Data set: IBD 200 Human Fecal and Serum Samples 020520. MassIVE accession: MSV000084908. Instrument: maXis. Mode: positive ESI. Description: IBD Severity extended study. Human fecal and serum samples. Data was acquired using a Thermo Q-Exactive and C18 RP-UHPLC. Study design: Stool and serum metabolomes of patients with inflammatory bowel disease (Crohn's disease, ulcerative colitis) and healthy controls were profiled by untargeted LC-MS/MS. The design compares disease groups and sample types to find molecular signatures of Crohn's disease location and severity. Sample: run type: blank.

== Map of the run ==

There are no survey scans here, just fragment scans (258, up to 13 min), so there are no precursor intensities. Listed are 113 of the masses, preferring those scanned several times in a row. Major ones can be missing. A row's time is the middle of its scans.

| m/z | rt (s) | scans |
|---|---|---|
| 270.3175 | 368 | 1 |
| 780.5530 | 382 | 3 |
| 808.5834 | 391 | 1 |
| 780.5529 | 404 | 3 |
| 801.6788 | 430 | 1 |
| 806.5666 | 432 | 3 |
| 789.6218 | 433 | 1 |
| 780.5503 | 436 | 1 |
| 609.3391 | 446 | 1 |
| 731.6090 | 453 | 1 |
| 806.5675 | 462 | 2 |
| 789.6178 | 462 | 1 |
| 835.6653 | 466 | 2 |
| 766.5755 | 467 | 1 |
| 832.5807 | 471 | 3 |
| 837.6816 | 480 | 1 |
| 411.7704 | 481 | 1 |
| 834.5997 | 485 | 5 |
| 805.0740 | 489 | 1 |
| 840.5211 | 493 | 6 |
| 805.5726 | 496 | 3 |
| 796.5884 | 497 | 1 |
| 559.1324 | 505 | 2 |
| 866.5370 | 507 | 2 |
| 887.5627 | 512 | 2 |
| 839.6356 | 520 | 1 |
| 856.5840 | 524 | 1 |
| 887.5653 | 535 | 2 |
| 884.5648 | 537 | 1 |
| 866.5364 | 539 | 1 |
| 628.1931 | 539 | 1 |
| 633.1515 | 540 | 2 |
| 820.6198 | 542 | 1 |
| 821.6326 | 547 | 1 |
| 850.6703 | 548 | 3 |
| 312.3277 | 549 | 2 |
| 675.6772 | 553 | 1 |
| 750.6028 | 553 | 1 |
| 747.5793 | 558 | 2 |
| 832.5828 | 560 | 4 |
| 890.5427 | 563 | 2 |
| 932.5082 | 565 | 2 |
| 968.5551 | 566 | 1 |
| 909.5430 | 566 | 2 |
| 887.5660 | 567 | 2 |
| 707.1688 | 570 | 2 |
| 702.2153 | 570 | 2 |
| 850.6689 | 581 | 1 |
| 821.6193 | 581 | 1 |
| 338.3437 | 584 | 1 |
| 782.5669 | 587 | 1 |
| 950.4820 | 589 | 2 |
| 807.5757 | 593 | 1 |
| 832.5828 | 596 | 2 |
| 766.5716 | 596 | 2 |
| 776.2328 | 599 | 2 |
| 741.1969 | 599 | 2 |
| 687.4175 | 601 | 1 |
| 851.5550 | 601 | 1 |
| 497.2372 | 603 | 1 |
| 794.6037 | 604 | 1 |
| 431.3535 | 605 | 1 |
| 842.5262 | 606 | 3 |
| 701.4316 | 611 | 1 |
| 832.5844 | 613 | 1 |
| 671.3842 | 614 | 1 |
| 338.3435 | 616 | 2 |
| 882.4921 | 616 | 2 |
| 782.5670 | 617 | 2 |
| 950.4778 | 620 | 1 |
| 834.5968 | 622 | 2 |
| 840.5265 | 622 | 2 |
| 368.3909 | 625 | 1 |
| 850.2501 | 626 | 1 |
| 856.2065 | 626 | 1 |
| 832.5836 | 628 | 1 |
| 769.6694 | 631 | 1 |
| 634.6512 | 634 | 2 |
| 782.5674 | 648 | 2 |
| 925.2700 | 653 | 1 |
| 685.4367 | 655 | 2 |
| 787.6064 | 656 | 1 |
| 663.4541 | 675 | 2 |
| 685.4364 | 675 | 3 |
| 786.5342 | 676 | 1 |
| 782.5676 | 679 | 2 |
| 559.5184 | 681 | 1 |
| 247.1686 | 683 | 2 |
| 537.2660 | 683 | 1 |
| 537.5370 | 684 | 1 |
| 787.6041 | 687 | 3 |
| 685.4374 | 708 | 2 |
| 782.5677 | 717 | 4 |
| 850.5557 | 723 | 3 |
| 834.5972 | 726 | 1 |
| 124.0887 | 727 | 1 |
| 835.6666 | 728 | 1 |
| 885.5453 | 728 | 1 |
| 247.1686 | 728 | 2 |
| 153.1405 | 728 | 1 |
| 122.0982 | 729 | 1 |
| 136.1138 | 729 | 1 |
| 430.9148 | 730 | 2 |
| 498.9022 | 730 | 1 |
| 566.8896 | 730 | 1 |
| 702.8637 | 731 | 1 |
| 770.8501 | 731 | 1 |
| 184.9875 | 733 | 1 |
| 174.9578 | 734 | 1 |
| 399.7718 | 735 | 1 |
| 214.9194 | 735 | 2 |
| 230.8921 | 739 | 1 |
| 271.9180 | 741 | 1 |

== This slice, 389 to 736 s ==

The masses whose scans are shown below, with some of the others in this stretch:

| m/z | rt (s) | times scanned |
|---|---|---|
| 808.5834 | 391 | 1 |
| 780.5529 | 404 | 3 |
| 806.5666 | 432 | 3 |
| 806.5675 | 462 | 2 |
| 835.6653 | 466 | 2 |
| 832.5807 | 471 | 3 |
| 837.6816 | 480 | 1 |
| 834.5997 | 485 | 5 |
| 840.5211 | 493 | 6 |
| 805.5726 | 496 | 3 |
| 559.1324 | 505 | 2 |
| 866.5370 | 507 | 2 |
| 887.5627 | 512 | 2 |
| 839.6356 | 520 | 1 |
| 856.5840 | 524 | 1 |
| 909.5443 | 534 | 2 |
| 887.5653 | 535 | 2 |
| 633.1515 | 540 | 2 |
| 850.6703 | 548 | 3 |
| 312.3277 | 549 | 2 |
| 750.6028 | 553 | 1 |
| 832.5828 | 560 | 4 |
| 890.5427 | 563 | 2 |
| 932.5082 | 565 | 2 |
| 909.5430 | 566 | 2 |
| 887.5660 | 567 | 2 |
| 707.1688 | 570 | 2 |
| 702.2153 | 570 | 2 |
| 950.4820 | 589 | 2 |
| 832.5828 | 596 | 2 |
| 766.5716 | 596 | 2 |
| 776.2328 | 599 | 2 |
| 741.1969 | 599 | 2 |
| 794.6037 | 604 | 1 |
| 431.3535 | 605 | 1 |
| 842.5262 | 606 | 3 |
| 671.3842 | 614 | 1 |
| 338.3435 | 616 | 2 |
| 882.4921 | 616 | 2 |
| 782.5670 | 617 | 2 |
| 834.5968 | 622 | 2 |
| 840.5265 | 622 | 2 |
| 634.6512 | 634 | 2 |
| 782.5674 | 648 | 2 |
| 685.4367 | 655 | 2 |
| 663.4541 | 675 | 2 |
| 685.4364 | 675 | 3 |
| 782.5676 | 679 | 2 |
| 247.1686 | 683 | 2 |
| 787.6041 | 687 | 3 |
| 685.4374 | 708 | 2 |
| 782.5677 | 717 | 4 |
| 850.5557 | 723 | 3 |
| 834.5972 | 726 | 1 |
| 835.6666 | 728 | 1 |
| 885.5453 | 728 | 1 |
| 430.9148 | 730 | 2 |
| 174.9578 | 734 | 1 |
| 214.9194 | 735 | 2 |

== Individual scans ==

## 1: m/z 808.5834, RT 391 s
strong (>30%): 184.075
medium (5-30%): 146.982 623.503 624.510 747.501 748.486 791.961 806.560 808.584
Tentatively the lipid PC 38:5 (C46H82NO8P, [M+H]+). A better scan would help confirm this. (p = 0.67)

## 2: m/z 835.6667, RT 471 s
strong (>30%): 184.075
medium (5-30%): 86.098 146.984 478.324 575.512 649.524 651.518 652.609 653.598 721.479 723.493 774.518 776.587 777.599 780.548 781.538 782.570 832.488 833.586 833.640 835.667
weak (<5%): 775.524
Neutral losses: C3H9N to 776.587. Likely the lipid SM 44:5;O2 (C49H91N2O6P, [M+H]+). (p = 0.75)

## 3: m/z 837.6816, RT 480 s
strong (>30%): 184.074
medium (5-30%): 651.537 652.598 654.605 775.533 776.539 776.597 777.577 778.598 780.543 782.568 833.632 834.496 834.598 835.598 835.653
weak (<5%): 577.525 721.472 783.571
Tentatively the lipid SM 44:4;O2 (C49H93N2O6P, [M+H]+). (p = 0.51)

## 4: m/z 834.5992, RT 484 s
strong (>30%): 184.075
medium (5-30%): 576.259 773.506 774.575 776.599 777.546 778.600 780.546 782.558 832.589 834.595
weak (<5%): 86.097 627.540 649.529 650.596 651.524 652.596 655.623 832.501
Ion C48H85NO8P+, likely [M+H]+ of C48H84NO8P; structure open. (p = 0.75)

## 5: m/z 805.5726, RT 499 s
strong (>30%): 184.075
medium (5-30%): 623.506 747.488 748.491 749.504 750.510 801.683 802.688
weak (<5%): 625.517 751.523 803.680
Neutral losses: C4H8 to 749.504. Ion formula C42H82N2O10P+; adduct and structure open. (p = 0.94)

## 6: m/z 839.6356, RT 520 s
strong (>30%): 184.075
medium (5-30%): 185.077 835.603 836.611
Ion C47H88N2O8P+, likely [M+NH4]+ of C47H84NO8P; structure open. (p = 0.88) Class: Glycerophospholipids.

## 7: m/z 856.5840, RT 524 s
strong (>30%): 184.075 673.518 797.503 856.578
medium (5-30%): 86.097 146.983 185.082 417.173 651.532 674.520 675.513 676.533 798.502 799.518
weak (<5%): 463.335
Neutral losses: C3H9N to 797.503. Ion C48H84NNaO8P+, likely [M+Na]+ of C48H84NO8P; structure open. (p = 0.89)

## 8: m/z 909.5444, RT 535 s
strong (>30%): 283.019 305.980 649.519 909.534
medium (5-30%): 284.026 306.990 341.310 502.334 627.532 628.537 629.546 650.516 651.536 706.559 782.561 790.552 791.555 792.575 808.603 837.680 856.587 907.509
Likely the lipid PI 38:4 (C47H83O13P, [M+Na]+). (p = 0.75)

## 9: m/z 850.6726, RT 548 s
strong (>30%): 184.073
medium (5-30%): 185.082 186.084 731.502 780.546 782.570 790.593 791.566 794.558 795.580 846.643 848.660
Ion formula probably C50H93NO7P+. (p = 0.51)

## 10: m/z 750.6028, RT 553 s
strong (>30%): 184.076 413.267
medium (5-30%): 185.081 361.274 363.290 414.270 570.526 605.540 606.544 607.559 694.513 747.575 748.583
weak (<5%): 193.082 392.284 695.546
Assigned ions: 570.526 C38H68NO2+, 413.267 C19H42O7P+, 363.290 C23H39O3+, 361.274 C23H37O3+. Ion formula probably C41H85NO8P+. (p = 0.60)

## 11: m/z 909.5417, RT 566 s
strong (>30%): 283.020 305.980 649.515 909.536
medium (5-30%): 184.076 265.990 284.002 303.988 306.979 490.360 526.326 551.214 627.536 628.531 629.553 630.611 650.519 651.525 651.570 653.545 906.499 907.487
Tentatively the lipid PI 38:4 (C47H83O13P, [M+Na]+). (p = 0.55)

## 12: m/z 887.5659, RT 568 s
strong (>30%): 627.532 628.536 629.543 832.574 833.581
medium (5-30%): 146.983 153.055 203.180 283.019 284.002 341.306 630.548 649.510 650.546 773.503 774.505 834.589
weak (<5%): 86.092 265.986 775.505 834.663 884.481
Elutes with scan 11, and the two masses fit one molecule, C47H83O13P, as [M+Na]+ there and [M+H]+ here. Likely the lipid PI 38:4 (C47H83O13P, [M+H]+). (p = 0.75)

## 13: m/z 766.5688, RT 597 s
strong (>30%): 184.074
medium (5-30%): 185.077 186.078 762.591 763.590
Ion C40H81NO10P+, likely [M+H]+ of C40H80NO10P; structure open. (p = 0.89)

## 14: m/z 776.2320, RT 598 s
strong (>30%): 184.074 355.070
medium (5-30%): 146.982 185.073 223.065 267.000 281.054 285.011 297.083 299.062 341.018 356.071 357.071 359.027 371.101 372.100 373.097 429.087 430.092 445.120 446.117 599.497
Likely siloxane background ion. (p = 0.95)

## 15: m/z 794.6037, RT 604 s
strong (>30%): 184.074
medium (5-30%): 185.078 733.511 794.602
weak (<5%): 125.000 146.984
Ion C46H85NO7P+, likely [M+H]+ of C46H84NO7P; structure open. (p = 0.82)

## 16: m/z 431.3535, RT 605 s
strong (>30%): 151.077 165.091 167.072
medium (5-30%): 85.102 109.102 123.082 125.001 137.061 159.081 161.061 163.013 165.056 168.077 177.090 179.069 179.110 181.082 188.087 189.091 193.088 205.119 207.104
Peaks explained: 193.088 C11H13O3+, 189.091 C12H13O2+, 165.091 C10H13O2+, 165.056 C9H9O3+, 151.077 C9H11O2+, 137.061 C8H9O2+. Ion formula probably C28H47O3+. (p = 0.72).
Structure candidates for C28H46O3 [M+H]+, most likely first: CC1=C(C)C2=C(CCC(C)(CCCC(C)CCCC(C)CCCC(C)C)O2)C(=O)C1=O: 11%; CC(=CCC1=C(O)C(C)=C(C)C(=O)C1=O)CCCC(C)CCCC(C)CCCC(C)C: 6%; Cc1c(O)cc2c(c1C)OC(C)(CCCC(C)CCCC(C)CCCC(C)C)CC2=O: 5%; Cc1c(O)cc2c(c1C=O)OC(C)(CCCC(C)CCCC(C)CCCC(C)C)CC2: 3%; other: 75%

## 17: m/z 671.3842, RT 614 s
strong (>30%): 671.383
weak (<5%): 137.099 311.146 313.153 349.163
Ion formula probably C36H56NaO10+. A better scan would help confirm this. (p = 0.68)

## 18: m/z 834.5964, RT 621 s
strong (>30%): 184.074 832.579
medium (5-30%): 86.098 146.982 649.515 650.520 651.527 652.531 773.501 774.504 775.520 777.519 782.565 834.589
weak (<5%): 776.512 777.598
Neutral losses: C3H9N to 775.520. Tentatively the lipid PC 40:6 (C48H84NO8P, [M+H]+). (p = 0.69)

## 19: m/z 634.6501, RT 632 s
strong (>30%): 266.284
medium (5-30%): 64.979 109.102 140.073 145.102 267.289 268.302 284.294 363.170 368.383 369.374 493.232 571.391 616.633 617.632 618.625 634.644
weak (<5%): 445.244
Ion C42H84NO2+, likely [M+H]+ of C42H83NO2; structure open. (p = 0.72)

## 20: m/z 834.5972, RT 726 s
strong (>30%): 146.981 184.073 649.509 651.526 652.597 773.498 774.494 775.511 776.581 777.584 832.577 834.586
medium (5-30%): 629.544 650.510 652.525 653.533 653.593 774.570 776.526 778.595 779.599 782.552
Neutral losses: C2H4O2 to 774.570. Tentatively the lipid PC 40:6 (C48H84NO8P, [M+H]+). A better scan would help confirm this. (p = 0.65)

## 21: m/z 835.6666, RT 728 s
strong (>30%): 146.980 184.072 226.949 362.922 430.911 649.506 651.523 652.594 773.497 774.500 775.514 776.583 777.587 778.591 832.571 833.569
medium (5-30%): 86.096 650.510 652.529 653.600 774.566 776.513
Ion formula probably C47H93N2NaO6P+.

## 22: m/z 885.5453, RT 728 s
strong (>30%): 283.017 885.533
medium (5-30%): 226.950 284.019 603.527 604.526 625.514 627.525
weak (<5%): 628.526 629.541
Likely the lipid PI 36:2 (C45H83O13P, [M+Na]+). (p = 0.88)

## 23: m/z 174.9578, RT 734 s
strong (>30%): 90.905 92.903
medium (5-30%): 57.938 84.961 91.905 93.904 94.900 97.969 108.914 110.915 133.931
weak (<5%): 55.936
Likely inorganic or metal-containing ion. (p = 0.80)

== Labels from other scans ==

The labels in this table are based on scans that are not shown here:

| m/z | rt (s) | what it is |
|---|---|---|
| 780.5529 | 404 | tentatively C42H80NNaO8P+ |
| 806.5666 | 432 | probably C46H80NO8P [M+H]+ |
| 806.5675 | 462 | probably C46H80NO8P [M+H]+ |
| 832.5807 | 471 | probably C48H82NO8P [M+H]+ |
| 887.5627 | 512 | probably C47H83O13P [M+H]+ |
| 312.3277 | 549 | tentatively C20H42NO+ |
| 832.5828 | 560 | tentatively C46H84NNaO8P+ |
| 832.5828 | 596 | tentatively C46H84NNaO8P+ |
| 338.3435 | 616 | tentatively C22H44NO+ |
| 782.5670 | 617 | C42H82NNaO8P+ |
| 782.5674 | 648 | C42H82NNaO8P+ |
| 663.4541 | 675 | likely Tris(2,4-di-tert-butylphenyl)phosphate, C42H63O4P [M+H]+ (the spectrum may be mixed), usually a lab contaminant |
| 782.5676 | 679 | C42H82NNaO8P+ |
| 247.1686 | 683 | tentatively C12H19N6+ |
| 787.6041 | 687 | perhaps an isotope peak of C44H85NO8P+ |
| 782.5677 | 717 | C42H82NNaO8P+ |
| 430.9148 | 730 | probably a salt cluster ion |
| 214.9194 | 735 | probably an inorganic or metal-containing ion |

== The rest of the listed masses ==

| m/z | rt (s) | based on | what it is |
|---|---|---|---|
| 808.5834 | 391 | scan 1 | tentatively PC 38:5, C46H82NO8P [M+H]+ |
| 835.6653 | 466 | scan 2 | likely SM 44:5;O2, C49H91N2O6P [M+H]+ |
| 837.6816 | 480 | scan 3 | tentatively SM 44:4;O2, C49H93N2O6P [M+H]+ |
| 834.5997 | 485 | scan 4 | probably C48H84NO8P [M+H]+ |
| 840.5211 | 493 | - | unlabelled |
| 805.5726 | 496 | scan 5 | C42H82N2O10P+ |
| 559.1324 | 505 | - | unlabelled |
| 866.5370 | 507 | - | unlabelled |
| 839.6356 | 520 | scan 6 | probably C47H84NO8P [M+NH4]+ |
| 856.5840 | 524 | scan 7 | probably C48H84NO8P [M+Na]+ |
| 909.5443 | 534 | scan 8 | likely PI 38:4, C47H83O13P [M+Na]+ |
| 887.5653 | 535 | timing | probably [M+H]+ of the molecule that gives 909.5443 (likely PI 38:4) |
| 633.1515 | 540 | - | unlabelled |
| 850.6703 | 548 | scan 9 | tentatively C50H93NO7P+ |
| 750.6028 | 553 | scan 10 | tentatively C41H85NO8P+ |
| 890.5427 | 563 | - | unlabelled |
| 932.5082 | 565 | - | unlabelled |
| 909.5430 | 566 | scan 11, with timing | probably [M+Na]+ of the molecule that gives 887.5660 (likely PI 38:4) |
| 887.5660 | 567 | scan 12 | likely PI 38:4, C47H83O13P [M+H]+ |
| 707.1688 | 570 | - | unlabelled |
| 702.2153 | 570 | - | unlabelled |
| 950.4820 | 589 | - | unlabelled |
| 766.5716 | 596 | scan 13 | probably C40H80NO10P [M+H]+ |
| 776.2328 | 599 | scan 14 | probably a siloxane background ion |
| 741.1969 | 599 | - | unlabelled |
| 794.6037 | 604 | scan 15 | probably C46H84NO7P [M+H]+ |
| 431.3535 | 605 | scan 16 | tentatively C28H47O3+ |
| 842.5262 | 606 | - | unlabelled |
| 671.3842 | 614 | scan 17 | tentatively C36H56NaO10+ |
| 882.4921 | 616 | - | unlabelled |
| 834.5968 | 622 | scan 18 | tentatively PC 40:6, C48H84NO8P [M+H]+ |
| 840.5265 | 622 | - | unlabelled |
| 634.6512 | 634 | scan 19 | probably C42H83NO2 [M+H]+ |
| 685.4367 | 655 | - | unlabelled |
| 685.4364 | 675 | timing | probably [M+Na]+ of the molecule that gives 663.4541 (likely Tris(2,4-di-tert-butylphenyl)phosphate), usually a lab contaminant |
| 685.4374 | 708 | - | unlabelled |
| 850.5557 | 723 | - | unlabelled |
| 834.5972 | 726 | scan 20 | tentatively PC 40:6, C48H84NO8P [M+H]+ |
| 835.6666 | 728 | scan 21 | tentatively C47H93N2NaO6P+ |
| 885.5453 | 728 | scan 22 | likely PI 36:2, C45H83O13P [M+Na]+ |
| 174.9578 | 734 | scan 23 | probably an inorganic or metal-containing ion |

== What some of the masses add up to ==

- At 534 s, 2 masses probably come from one molecule, likely PI 38:4 (C47H83O13P): 909.5443 [M+Na]+ and 887.5653 [M+H]+.
- At 567 s, 2 masses probably come from one molecule, likely PI 38:4 (C47H83O13P): 887.5660 [M+H]+ and 909.5430 [M+Na]+.
- At 675 s, 2 masses probably come from one molecule, likely Tris(2,4-di-tert-butylphenyl)phosphate (C42H63O4P), usually a lab contaminant: 663.4541 [M+H]+ and 685.4364 [M+Na]+.